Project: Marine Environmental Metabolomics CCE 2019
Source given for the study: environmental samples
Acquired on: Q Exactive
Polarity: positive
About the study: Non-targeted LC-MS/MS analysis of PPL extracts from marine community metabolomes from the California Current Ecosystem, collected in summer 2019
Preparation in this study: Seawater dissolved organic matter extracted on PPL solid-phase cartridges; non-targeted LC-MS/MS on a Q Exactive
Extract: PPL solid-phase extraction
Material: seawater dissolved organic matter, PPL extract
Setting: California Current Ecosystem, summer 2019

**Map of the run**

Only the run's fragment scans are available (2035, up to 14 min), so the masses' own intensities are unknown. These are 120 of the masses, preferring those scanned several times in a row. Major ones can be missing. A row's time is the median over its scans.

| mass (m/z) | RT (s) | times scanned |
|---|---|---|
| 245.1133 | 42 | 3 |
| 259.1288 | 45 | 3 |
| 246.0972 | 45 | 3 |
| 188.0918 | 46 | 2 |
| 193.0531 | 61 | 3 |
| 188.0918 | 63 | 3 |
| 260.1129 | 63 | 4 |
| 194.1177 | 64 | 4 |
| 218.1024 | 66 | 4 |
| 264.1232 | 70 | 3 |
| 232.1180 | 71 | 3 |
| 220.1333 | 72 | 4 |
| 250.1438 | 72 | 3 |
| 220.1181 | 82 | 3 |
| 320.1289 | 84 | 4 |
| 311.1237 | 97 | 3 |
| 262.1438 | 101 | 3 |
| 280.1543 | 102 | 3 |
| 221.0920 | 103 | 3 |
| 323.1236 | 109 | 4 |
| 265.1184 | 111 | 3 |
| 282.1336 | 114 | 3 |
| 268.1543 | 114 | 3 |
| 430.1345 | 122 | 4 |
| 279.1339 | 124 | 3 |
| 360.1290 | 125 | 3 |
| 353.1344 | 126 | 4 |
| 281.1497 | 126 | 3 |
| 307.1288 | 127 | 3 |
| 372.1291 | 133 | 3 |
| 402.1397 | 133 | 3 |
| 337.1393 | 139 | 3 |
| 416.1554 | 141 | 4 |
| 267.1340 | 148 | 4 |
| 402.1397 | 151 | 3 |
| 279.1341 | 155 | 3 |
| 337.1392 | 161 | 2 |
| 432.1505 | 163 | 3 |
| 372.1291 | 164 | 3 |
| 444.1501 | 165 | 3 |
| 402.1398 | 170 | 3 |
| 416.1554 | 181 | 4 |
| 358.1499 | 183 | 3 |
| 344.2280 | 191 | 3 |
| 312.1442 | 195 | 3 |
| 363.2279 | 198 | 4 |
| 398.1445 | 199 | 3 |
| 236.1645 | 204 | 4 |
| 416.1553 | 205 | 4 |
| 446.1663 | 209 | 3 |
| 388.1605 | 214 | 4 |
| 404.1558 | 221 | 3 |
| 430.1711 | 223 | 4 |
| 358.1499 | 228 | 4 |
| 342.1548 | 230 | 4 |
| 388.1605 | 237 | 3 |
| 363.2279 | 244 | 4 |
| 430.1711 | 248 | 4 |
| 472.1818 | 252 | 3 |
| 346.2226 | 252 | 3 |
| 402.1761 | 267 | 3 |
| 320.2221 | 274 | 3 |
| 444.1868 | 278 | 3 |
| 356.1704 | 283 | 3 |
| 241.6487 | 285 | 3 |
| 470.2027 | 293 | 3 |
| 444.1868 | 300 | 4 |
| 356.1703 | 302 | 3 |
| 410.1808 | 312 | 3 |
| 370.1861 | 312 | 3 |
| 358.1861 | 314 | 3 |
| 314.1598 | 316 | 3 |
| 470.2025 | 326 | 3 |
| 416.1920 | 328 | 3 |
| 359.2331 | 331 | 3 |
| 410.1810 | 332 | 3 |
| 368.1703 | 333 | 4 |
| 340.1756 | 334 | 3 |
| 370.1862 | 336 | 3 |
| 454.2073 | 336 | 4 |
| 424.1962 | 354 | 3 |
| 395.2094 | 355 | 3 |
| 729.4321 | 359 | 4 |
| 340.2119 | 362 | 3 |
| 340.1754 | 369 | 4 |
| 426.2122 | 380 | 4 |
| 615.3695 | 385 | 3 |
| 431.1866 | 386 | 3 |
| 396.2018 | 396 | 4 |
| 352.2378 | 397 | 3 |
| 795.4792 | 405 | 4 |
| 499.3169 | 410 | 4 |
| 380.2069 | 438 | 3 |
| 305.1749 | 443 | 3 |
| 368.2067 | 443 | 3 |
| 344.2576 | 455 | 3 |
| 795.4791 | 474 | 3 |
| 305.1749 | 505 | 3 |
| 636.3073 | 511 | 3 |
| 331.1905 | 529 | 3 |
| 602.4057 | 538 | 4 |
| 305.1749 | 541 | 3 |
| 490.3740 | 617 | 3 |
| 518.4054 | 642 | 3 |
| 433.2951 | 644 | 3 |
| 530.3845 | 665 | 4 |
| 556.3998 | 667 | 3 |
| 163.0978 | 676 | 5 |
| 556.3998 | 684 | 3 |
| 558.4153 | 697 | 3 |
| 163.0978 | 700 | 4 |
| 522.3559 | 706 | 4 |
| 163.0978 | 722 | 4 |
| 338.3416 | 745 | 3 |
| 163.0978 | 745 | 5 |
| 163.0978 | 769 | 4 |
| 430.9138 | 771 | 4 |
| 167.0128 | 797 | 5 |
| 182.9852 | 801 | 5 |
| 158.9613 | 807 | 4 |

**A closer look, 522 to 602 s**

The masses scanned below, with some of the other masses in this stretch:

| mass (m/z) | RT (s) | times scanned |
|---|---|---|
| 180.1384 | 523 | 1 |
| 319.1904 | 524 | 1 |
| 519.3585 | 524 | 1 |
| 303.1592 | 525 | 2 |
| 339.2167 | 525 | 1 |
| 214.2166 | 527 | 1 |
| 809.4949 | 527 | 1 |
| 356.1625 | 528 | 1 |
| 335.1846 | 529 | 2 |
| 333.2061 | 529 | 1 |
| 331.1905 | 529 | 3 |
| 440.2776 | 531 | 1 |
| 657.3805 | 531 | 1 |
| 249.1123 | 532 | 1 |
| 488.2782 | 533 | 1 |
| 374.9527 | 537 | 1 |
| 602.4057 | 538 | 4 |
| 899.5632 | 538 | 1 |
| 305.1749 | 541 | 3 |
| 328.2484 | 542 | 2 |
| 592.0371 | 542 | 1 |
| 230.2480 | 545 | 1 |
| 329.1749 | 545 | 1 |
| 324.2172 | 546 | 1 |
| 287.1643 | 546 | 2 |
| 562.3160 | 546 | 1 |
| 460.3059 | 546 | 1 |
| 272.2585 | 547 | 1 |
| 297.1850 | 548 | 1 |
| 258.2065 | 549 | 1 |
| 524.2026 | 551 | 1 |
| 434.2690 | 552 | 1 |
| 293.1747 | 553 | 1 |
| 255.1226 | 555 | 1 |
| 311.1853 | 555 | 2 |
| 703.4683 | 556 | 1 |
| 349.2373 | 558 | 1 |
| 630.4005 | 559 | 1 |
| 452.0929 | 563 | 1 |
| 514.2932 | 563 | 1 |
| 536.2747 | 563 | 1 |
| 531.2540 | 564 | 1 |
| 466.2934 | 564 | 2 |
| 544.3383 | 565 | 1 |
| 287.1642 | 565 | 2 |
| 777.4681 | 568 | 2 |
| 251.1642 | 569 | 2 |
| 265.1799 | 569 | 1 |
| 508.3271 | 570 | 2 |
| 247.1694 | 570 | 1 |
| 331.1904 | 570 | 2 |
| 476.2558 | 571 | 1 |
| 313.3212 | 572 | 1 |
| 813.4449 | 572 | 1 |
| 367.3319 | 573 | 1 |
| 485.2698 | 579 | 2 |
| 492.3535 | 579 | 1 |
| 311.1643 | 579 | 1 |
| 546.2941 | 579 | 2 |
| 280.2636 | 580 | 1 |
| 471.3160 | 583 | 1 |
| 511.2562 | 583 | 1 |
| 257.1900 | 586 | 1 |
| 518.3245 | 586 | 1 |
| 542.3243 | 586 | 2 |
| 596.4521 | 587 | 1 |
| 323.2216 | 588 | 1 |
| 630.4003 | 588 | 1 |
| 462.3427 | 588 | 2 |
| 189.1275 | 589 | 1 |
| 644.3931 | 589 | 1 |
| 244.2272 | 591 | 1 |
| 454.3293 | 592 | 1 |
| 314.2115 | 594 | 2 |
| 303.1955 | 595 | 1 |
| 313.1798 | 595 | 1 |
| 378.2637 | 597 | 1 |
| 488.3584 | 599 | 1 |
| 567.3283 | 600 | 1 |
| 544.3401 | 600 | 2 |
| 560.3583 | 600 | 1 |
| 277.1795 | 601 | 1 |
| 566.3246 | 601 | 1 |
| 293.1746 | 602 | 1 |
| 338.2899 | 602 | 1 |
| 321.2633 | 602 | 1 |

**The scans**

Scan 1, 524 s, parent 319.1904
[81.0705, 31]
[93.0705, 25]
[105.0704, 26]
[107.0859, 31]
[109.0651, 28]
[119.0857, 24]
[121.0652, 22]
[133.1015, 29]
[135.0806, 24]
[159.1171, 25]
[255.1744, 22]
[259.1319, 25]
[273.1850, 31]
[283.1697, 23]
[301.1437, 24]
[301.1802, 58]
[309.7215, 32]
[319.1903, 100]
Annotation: The ion is C19H27O4+.
Assigned peaks: 81.0705 C6H9+; 93.0705 C7H9+; 105.0704 C8H9+; 107.0859 C8H11+; 109.0651 C7H9O+; 119.0857 C9H11+; 121.0652 C8H9O+ (loss of C11H18O3); 133.1015 C10H13+ (loss of C9H14O4); 135.0806 C9H11O+ (loss of C10H16O3); 159.1171 C12H15+ (loss of C7H12O4); 255.1744 C18H23O+ (loss of CH2O2 + H2O); 273.1850 C18H25O2+ (loss of CH2O2); 283.1697 C19H23O2+ (loss of 2 H2O); 301.1802 C19H25O3+ (loss of H2O); 319.1903 C19H27O4+ precursor

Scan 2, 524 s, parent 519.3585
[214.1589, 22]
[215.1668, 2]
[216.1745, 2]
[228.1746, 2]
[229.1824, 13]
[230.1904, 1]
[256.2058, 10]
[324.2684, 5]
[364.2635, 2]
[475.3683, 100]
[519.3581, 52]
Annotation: Likely formula C33H46N2O3 ([M+H]+, ion C33H47N2O3+).

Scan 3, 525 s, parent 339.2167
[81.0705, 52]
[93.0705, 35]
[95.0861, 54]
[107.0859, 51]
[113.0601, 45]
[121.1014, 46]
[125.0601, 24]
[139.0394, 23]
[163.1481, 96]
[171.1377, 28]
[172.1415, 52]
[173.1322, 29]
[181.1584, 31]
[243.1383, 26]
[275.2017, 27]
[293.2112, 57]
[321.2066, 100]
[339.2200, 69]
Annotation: Losses from the precursor: H2O to 321.2066, CH2O2 to 293.2112, CH2O2 + H2O to 275.2017. Small ions: 139.0394 C7H7O3+, 125.0601 C7H9O2+, 121.1014 C9H13+, 113.0601 C6H9O2+, 107.0859 C8H11+, 95.0861 C7H11+, 93.0705 C7H9+, 81.0705 C6H9+. No formula scored well. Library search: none.

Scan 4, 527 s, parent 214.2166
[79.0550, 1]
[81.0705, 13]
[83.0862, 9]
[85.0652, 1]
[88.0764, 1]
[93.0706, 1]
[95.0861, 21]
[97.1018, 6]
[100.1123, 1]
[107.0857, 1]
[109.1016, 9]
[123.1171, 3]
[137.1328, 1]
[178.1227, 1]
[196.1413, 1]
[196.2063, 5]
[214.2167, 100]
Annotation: Likely formula C13H27NO ([M+H]+, ion C13H28NO+).
Structure candidates for C13H27NO [M+H]+, most likely first: 2-aminotridec-4-en-1-ol, CCCCCCCCC=CCC(N)CO, p=0.23; 13-aminotridecan-2-one, CC(=O)CCCCCCCCCCCN, p=0.13; 11-(oxiran-2-yl)undecan-1-amine, NCCCCCCCCCCCC1CO1, p=0.08; not listed, p=0.56
Assigned peaks: 81.0705 C6H9+; 83.0862 C6H11+ (loss of C7H17NO); 88.0764 C4H10NO+ (loss of C9H18); 93.0706 C7H9+; 95.0861 C7H11+; 97.1018 C7H13+ (loss of C6H15NO); 109.1016 C8H13+; 196.2063 C13H26N+ (loss of H2O); 214.2167 C13H28NO+ precursor

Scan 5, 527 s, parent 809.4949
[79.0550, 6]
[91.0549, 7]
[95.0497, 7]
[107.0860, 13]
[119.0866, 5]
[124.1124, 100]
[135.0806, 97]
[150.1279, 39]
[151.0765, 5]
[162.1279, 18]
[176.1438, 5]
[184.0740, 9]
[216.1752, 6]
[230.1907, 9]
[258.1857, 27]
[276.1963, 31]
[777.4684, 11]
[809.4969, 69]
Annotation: Small ions: 162.1279 C11H16N+, 150.1279 C10H16N+, 135.0806 C9H11O+, 124.1124 C8H14N+, 107.0860 C8H11+, 95.0497 C6H7O+, 91.0549 C7H7+, 79.0550 C6H7+. No formula scored well. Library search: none.

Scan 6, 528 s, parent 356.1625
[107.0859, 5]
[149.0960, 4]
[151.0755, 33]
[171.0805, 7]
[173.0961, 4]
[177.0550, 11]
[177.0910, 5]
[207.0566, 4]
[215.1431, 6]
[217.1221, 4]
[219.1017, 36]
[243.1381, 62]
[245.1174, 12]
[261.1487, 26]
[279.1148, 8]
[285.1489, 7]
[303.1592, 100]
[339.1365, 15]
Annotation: Ion formula probably C18H27ClNO4+.
Assigned peaks: 107.0859 C8H11+; 149.0960 C10H13O+; 151.0755 C9H11O2+; 171.0805 C12H11O+; 177.0550 C10H9O3+ (loss of C8H18ClNO); 177.0910 C11H13O2+ (loss of C7H14ClNO2); 215.1431 C15H19O+ (loss of C3H8ClNO3); 219.1017 C13H15O3+ (loss of C5H12ClNO); 243.1381 C16H19O2+; 245.1174 C15H17O3+; 261.1487 C16H21O3+ (loss of C2H6ClNO); 279.1148 C16H20ClO2+ (loss of C2H7NO2); 339.1365 C18H24ClO4+ (loss of NH3)

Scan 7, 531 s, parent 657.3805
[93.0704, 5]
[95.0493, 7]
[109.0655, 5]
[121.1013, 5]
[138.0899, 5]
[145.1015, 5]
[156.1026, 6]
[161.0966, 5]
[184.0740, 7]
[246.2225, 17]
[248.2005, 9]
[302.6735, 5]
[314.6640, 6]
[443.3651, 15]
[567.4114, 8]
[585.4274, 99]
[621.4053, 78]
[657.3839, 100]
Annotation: Losses from the precursor: HCl to 621.4053. Small ions: 156.1026 C8H14NO2+, 121.1013 C9H13+, 109.0655 C7H9O+, 95.0493 C6H7O+. No formula scored well. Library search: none.

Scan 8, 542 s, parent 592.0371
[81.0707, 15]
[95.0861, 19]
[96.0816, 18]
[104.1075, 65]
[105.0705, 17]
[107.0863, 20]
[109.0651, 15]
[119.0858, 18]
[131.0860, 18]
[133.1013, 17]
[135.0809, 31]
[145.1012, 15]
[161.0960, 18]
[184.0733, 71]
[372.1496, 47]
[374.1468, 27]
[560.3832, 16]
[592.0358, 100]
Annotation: Small ions: 135.0809 C9H11O+, 133.1013 C10H13+, 131.0860 C10H11+, 119.0858 C9H11+, 109.0651 C7H9O+, 107.0863 C8H11+, 105.0705 C8H9+, 104.1075 C5H14NO+, 96.0816 C6H10N+, 95.0861 C7H11+. Possible markers: 104.1075 (choline). No formula scored well. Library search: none.

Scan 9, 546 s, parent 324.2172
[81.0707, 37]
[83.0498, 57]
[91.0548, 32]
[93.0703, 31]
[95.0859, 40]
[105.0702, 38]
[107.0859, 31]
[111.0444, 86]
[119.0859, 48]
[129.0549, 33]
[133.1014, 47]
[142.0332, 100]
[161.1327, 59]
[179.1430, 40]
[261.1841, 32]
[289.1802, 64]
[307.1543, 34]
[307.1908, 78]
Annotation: Likely formula C18H26O4 ([M+NH4]+, ion C18H30NO4+).
Assigned peaks: 81.0707 C6H9+; 83.0498 C5H7O+; 91.0548 C7H7+; 93.0703 C7H9+; 95.0859 C7H11+; 105.0702 C8H9+; 107.0859 C8H11+; 111.0444 C6H7O2+; 119.0859 C9H11+; 129.0549 C6H9O3+ (loss of C12H21NO); 133.1014 C10H13+ (loss of C8H17NO4); 161.1327 C12H17+ (loss of C6H13NO4); 179.1430 C12H19O+ (loss of C6H11NO3); 289.1802 C18H25O3+ (loss of H2O + NH3); 307.1908 C18H27O4+ (loss of NH3)

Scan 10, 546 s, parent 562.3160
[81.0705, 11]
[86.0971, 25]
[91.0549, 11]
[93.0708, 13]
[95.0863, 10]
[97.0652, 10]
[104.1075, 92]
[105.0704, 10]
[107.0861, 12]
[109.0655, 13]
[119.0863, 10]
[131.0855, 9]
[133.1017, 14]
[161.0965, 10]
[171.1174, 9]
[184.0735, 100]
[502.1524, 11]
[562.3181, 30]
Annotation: Ranked ion formulas (unconfirmed): C34H44NO6+ 0.71. Under C34H44NO6+: assigned ions: 171.1174 C13H15+, 161.0965 C11H13O+, 133.1017 C10H13+, 131.0855 C10H11+, 119.0863 C9H11+, 109.0655 C7H9O+, 107.0861 C8H11+, 105.0704 C8H9+, 104.1075 C5H14NO+, 97.0652 C6H9O+, 95.0863 C7H11+, 93.0708 C7H9+, 91.0549 C7H7+, 86.0971 C5H12N+, 81.0705 C6H9+. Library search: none.

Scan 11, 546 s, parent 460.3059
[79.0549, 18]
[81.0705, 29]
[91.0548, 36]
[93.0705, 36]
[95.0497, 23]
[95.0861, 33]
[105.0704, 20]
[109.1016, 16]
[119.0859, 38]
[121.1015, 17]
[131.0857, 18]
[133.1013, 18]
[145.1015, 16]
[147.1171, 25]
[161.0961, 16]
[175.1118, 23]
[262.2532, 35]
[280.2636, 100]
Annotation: The ion is C27H42NO5+.
Assigned peaks: 79.0549 C6H7+; 81.0705 C6H9+; 91.0548 C7H7+; 93.0705 C7H9+; 95.0497 C6H7O+; 95.0861 C7H11+; 105.0704 C8H9+; 109.1016 C8H13+; 119.0859 C9H11+; 121.1015 C9H13+; 131.0857 C10H11+; 133.1013 C10H13+; 147.1171 C11H15+; 161.0961 C11H13O+; 175.1118 C12H15O+; 262.2532 C18H32N+ (loss of C9H10O5); 280.2636 C18H34NO+ (loss of C9H8O4)

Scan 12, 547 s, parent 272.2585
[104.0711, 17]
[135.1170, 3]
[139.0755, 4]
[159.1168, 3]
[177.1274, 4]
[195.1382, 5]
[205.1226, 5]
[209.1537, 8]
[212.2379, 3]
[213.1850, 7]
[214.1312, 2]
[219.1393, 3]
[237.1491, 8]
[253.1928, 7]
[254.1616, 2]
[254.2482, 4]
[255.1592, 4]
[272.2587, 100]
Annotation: Likely formula C16H33NO2 ([M+H]+, ion C16H34NO2+).

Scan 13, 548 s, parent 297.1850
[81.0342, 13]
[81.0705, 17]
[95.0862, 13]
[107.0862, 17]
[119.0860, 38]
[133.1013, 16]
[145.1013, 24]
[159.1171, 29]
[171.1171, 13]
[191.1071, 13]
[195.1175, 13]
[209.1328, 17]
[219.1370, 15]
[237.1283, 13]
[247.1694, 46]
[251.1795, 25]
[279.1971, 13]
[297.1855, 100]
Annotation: The ion is C20H25O2+.
Assigned peaks: 81.0342 C5H5O+; 81.0705 C6H9+; 95.0862 C7H11+; 107.0862 C8H11+ (loss of C12H14O2); 119.0860 C9H11+ (loss of C11H14O2); 133.1013 C10H13+ (loss of C10H12O2); 159.1171 C12H15+ (loss of C8H10O2); 171.1171 C13H15+ (loss of C7H10O2); 191.1071 C12H15O2+ (loss of C8H10); 195.1175 C15H15+ (loss of C5H10O2); 209.1328 C16H17+ (loss of C4H8O2); 237.1283 C17H17O+ (loss of C3H8O); 247.1694 C16H23O2+ (loss of C4H2); 251.1795 C19H23+ (loss of CH2O2); 297.1855 C20H25O2+ precursor

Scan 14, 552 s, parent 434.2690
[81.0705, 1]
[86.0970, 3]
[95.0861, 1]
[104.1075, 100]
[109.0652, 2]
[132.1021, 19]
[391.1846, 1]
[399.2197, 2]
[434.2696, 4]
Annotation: Formula only (level 4): C28H35NO3, [M+H]+.
Assigned peaks: 104.1075 C5H14NO+; 132.1021 C6H14NO2+; 434.2696 C28H36NO3+ precursor

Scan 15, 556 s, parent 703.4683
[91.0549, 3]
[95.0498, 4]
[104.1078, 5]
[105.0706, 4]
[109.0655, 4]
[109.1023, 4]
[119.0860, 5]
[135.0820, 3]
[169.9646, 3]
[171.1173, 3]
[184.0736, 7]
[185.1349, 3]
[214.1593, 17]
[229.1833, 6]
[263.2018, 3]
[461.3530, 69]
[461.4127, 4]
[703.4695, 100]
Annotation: Small ions: 119.0860 C9H11+, 109.0655 C7H9O+, 105.0706 C8H9+, 104.1078 C5H14NO+, 95.0498 C6H7O+. Ranked ion formulas (unconfirmed): C43H63N2O6+ 0.22. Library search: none.

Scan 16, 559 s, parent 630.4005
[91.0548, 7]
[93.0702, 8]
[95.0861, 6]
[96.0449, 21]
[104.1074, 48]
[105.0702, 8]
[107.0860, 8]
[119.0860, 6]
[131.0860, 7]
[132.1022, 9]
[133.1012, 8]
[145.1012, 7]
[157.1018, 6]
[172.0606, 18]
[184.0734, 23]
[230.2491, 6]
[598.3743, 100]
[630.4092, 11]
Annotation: Ion formula probably C36H56NO8+.
Assigned peaks: 91.0548 C7H7+; 93.0702 C7H9+; 95.0861 C7H11+; 96.0449 C5H6NO+; 104.1074 C5H14NO+; 105.0702 C8H9+; 107.0860 C8H11+; 119.0860 C9H11+; 131.0860 C10H11+; 132.1022 C6H14NO2+; 133.1012 C10H13+; 157.1018 C12H13+; 172.0606 C7H10NO4+; 230.2491 C14H32NO+; 598.3743 C35H52NO7+ (loss of CH4O); 630.4092 C36H56NO8+ precursor

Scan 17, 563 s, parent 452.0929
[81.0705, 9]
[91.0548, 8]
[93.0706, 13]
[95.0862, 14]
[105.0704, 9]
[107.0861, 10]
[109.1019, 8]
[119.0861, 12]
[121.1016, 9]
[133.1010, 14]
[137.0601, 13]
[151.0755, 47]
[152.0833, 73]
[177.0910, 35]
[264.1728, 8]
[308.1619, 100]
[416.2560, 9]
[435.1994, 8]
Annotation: Small ions: 137.0601 C8H9O2+, 121.1016 C9H13+, 119.0861 C9H11+, 109.1019 C8H13+, 107.0861 C8H11+, 105.0704 C8H9+, 95.0862 C7H11+, 93.0706 C7H9+, 91.0548 C7H7+, 81.0705 C6H9+. No formula scored well. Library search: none.

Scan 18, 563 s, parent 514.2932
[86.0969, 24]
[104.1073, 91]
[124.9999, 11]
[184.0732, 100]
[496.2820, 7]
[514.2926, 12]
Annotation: Level 3: LPC 18:5 | C26H44NO7P | [M+H]+.
Assigned peaks: 86.0969 C5H12N+; 104.1073 C5H14NO+; 124.9999 C2H6O4P+; 184.0732 C5H15NO4P+; 514.2926 C26H45NO7P+ precursor

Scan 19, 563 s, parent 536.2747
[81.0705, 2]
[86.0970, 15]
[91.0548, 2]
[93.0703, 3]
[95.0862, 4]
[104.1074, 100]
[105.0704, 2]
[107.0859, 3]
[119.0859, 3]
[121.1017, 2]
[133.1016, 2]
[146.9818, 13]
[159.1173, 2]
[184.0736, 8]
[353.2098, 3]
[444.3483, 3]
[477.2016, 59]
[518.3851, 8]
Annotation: Comes out with scan 18, and the two masses fit one molecule, C26H44NO7P, as [M+H]+ there and [M+Na]+ here. Tentatively the lipid LPC 18:5 (C26H44NO7P, [M+Na]+).
Assigned peaks: 86.0970 C5H12N+; 104.1074 C5H14NO+; 146.9818 C2H5NaO4P+; 477.2016 C23H35NaO7P+ (loss of C3H9N)

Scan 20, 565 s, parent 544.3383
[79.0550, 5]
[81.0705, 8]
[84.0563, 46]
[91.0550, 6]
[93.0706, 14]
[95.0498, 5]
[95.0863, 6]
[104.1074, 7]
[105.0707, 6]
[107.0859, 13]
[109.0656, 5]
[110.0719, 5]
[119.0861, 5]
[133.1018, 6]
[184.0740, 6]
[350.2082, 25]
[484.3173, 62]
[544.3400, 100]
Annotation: Likely formula C30H45N3O6 ([M+H]+, ion C30H46N3O6+).
Assigned peaks: 79.0550 C6H7+; 81.0705 C6H9+; 84.0563 C3H6N3+; 91.0550 C7H7+; 93.0706 C7H9+; 95.0498 C6H7O+; 95.0863 C7H11+; 104.1074 C5H14NO+; 105.0707 C8H9+; 107.0859 C8H11+; 109.0656 C7H9O+; 110.0719 C5H8N3+; 119.0861 C9H11+; 133.1018 C10H13+; 350.2082 C18H28N3O4+ (loss of C12H18O2); 484.3173 C28H42N3O4+ (loss of C2H4O2); 544.3400 C30H46N3O6+ precursor

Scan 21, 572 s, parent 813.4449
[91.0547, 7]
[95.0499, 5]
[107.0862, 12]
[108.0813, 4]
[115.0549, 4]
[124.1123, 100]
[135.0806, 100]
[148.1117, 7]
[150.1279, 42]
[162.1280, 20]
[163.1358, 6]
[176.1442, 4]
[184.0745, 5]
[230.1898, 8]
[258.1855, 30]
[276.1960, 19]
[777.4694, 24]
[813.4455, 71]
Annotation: Losses from the precursor: HCl to 777.4694. Small ions: 162.1280 C11H16N+, 150.1279 C10H16N+, 135.0806 C9H11O+, 124.1123 C8H14N+, 107.0862 C8H11+, 95.0499 C6H7O+, 91.0547 C7H7+. No formula scored well. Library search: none.

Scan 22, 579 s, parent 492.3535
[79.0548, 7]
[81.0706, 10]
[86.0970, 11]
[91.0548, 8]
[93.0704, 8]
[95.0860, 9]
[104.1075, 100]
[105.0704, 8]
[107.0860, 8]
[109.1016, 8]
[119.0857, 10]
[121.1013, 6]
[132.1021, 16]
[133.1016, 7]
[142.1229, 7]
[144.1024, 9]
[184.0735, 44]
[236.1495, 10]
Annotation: Small ions: 144.1024 C7H14NO2+, 142.1229 C8H16NO+, 133.1016 C10H13+, 132.1021 C6H14NO2+, 121.1013 C9H13+, 119.0857 C9H11+, 109.1016 C8H13+, 107.0860 C8H11+, 105.0704 C8H9+, 104.1075 C5H14NO+, 95.0860 C7H11+, 93.0704 C7H9+, 91.0548 C7H7+, 86.0970 C5H12N+, 81.0706 C6H9+, 79.0548 C6H7+. Possible markers: 104.1075 (choline). No formula scored well. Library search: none.

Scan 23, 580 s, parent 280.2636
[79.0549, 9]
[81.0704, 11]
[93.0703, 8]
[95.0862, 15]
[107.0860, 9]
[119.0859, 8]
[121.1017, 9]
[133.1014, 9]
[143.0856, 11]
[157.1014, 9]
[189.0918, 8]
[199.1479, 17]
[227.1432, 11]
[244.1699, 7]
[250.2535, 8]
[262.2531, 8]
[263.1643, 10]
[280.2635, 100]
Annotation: Ion formula probably C18H34NO+.

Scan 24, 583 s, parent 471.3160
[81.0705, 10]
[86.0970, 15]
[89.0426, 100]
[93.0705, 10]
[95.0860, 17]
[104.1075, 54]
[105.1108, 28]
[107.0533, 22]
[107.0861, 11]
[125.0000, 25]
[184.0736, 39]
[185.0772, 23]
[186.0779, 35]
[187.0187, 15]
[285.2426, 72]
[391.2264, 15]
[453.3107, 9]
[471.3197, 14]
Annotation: Small ions: 107.0861 C8H11+, 104.1075 C5H14NO+, 95.0860 C7H11+, 93.0705 C7H9+, 86.0970 C5H12N+, 81.0705 C6H9+. Possible markers: 104.1075 (choline). No formula scored well. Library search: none.

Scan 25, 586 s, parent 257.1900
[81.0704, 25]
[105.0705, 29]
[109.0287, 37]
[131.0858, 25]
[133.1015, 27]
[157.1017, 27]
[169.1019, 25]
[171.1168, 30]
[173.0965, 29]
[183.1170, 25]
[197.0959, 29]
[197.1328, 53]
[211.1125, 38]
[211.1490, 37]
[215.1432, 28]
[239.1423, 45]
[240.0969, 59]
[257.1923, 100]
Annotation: The ion is C18H25O+.
Assigned peaks: 81.0704 C6H9+ (loss of C12H16O); 105.0705 C8H9+ (loss of C10H16O); 131.0858 C10H11+ (loss of C8H14O); 133.1015 C10H13+ (loss of C8H12O); 157.1017 C12H13+ (loss of C6H12O); 169.1019 C13H13+ (loss of C5H12O); 171.1168 C13H15+ (loss of C5H10O); 173.0965 C12H13O+ (loss of C6H12); 183.1170 C14H15+ (loss of C4H10O); 197.1328 C15H17+ (loss of C3H8O); 211.1490 C16H19+ (loss of C2H6O); 215.1432 C15H19O+ (loss of C3H6); 257.1923 C18H25O+ precursor

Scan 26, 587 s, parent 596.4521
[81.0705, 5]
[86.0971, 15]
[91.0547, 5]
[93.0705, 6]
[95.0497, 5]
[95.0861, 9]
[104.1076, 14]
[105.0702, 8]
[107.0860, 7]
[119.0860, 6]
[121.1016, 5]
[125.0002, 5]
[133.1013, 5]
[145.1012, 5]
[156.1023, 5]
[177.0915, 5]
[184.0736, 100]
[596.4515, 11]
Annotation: Small ions: 133.1013 C10H13+, 121.1016 C9H13+, 119.0860 C9H11+, 107.0860 C8H11+, 105.0702 C8H9+, 104.1076 C5H14NO+, 95.0861 C7H11+, 95.0497 C6H7O+, 93.0705 C7H9+, 86.0971 C5H12N+, 81.0705 C6H9+. No formula scored well. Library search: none.

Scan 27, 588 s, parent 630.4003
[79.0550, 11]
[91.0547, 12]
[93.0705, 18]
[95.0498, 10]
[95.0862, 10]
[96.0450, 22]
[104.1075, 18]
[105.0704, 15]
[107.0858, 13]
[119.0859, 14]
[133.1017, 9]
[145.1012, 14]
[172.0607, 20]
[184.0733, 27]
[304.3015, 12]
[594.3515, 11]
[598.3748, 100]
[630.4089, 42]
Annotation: Ion formula probably C36H56NO8+.
Assigned peaks: 79.0550 C6H7+; 91.0547 C7H7+; 93.0705 C7H9+; 95.0498 C6H7O+; 95.0862 C7H11+; 96.0450 C5H6NO+; 104.1075 C5H14NO+; 105.0704 C8H9+; 107.0858 C8H11+; 119.0859 C9H11+; 133.1017 C10H13+; 172.0607 C7H10NO4+; 304.3015 C21H38N+; 598.3748 C35H52NO7+ (loss of CH4O); 630.4089 C36H56NO8+ precursor

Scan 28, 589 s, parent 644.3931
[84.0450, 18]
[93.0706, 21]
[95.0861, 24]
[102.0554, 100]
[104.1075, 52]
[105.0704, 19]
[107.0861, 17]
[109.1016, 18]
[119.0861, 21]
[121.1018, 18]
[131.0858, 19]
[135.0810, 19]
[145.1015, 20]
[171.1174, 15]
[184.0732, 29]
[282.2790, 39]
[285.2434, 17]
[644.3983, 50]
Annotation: Small ions: 171.1174 C13H15+, 135.0810 C9H11O+, 131.0858 C10H11+, 121.1018 C9H13+, 119.0861 C9H11+, 109.1016 C8H13+, 107.0861 C8H11+, 105.0704 C8H9+, 104.1075 C5H14NO+, 102.0554 C4H8NO2+, 95.0861 C7H11+, 93.0706 C7H9+, 84.0450 C4H6NO+. Possible markers: 104.1075 (choline), 84.0450 (glutamate or glutamine fragment). No formula scored well. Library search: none.

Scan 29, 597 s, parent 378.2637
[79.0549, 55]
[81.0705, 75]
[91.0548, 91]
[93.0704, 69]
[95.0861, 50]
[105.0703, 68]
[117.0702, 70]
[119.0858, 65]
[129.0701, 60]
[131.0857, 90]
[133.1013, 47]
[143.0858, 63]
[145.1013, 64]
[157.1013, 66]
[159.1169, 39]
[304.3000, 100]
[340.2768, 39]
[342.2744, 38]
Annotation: Likely formula C22H32O4 ([M+NH4]+, ion C22H36NO4+).
Structure candidates for C22H32O4 [M+NH4]+, most likely first: Iloprost, CC#CCC(C)C(O)C=CC1C(O)CC2CC(=CCCCC(=O)O)CC21, p=0.48; not listed, p=0.52
Assigned peaks: 79.0549 C6H7+; 81.0705 C6H9+; 91.0548 C7H7+; 93.0704 C7H9+; 95.0861 C7H11+; 105.0703 C8H9+; 117.0702 C9H9+; 119.0858 C9H11+; 129.0701 C10H9+; 131.0857 C10H11+; 133.1013 C10H13+; 143.0858 C11H11+; 157.1013 C12H13+; 159.1169 C12H15+

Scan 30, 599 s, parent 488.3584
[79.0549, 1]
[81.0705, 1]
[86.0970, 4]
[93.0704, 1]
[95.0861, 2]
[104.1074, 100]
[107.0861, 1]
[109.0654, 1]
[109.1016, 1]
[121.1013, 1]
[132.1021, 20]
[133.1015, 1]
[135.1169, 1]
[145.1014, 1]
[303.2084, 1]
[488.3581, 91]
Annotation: [M+H]+ of C26H49NO7; probably CCCCCCC=CCCCCCCCC(=O)OCC(O)COC(OCC[N+](C)(C)C)C(=O)[O-] or a near isomer.
Assigned peaks: 86.0970 C5H12N+; 104.1074 C5H14NO+; 132.1021 C6H14NO2+; 488.3581 C26H50NO7+ precursor

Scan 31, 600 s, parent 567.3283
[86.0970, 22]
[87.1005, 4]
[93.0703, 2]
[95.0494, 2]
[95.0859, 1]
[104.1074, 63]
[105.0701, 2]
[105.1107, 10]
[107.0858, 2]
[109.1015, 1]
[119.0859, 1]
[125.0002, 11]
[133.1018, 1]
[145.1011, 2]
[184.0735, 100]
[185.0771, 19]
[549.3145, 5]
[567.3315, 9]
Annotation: Small ions: 104.1074 C5H14NO+, 86.0970 C5H12N+. Possible markers: 104.1074 (choline). No formula scored well. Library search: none.

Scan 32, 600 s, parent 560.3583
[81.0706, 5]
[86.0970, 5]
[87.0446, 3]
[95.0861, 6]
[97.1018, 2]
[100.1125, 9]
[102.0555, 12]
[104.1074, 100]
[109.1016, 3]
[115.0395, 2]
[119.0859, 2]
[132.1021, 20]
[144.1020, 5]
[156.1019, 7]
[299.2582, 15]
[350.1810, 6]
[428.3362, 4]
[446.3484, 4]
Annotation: Small ions: 132.1021 C6H14NO2+, 104.1074 C5H14NO+, 102.0555 C4H8NO2+, 100.1125 C6H14N+, 95.0861 C7H11+. Possible markers: 104.1074 (choline). No formula scored well. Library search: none.

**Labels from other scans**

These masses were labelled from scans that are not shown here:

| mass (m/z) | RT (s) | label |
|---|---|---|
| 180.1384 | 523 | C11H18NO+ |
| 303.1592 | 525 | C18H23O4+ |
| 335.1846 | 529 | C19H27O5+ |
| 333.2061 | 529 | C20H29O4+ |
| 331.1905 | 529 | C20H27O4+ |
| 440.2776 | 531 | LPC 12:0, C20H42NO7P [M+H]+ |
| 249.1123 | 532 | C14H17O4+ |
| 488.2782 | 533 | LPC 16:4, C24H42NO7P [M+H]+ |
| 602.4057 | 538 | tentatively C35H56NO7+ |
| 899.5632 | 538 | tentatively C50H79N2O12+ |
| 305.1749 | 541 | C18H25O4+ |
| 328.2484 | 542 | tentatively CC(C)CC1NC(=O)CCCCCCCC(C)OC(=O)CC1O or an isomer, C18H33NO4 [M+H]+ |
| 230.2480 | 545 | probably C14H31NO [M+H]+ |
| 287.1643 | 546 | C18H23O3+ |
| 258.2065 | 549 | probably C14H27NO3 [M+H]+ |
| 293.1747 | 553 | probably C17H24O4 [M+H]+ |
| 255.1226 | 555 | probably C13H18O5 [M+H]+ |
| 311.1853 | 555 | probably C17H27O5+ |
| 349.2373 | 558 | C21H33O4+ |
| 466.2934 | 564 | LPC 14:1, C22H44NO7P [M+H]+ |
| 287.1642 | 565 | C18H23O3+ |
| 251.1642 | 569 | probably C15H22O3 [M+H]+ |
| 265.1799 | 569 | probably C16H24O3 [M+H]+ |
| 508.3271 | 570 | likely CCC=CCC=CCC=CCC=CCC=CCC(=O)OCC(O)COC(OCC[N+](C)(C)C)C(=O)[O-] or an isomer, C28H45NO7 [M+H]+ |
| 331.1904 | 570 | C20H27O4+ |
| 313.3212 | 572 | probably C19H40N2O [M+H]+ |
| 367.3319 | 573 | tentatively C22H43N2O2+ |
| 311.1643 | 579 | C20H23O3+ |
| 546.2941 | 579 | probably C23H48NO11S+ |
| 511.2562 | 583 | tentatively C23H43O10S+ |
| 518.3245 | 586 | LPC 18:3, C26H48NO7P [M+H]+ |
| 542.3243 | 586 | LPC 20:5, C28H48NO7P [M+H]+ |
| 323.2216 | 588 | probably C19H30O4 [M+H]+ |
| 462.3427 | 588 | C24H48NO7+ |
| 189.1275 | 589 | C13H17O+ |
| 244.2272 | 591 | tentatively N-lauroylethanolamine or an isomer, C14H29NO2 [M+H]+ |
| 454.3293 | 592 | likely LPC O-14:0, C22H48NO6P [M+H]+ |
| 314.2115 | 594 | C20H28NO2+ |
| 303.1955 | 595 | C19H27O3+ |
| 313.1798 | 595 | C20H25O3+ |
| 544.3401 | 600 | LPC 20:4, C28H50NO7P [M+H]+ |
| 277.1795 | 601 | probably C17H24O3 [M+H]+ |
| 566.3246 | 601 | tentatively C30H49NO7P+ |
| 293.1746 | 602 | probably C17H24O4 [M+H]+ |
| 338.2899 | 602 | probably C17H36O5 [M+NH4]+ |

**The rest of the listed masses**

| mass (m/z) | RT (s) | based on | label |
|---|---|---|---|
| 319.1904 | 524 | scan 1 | C19H27O4+ |
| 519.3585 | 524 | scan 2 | probably C33H46N2O3 [M+H]+ |
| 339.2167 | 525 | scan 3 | unknown |
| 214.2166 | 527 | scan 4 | probably C13H27NO [M+H]+ |
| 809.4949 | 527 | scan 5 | unknown |
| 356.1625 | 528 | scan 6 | tentatively C18H27ClNO4+ |
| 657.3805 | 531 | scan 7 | unknown |
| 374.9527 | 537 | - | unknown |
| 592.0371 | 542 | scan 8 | unknown |
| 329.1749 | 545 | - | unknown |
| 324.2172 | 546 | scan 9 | probably C18H26O4 [M+NH4]+ |
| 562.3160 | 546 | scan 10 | unknown |
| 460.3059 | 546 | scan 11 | C27H42NO5+ |
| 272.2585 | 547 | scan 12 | probably C16H33NO2 [M+H]+ |
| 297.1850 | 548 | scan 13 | C20H25O2+ |
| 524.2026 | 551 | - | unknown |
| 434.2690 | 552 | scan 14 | probably C28H35NO3 [M+H]+ |
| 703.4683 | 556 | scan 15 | unknown |
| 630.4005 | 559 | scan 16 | tentatively C36H56NO8+ |
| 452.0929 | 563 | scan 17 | unknown |
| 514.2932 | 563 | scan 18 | LPC 18:5, C26H44NO7P [M+H]+ |
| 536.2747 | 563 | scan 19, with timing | probably [M+Na]+ of the molecule that gives 514.2932 (LPC 18:5) |
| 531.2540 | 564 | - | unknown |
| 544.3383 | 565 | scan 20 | probably C30H45N3O6 [M+H]+ |
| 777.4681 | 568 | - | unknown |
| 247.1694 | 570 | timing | probably [M+H-H2O]+ of the molecule that gives 265.1799 (C16H24O3) |
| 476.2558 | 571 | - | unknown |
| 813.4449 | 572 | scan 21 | unknown |
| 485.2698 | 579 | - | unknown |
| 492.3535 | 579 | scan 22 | unknown |
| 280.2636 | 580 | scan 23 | tentatively C18H34NO+ |
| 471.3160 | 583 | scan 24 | unknown |
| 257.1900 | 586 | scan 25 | C18H25O+ |
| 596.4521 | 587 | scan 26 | unknown |
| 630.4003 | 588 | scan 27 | tentatively C36H56NO8+ |
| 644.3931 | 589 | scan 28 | unknown |
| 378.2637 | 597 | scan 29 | probably C22H32O4 [M+NH4]+ |
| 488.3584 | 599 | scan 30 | likely CCCCCCC=CCCCCCCCC(=O)OCC(O)COC(OCC[N+](C)(C)C)C(=O)[O-] or an isomer, C26H49NO7 [M+H]+ |
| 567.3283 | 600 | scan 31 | unknown |
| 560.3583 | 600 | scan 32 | unknown |
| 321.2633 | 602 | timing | probably [M+H]+ of the molecule that gives 338.2899 (C17H36O5) |

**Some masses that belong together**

- At 563 s, 2 masses probably come from one molecule, LPC 18:5 (C26H44NO7P): 514.2932 [M+H]+ and 536.2747 [M+Na]+.
- At 569 s, 2 masses probably come from one molecule, C16H24O3: 265.1799 [M+H]+ and 247.1694 [M+H-H2O]+.
- At 602 s, 2 masses probably come from one molecule, C17H36O5: 338.2899 [M+NH4]+ and 321.2633 [M+H]+.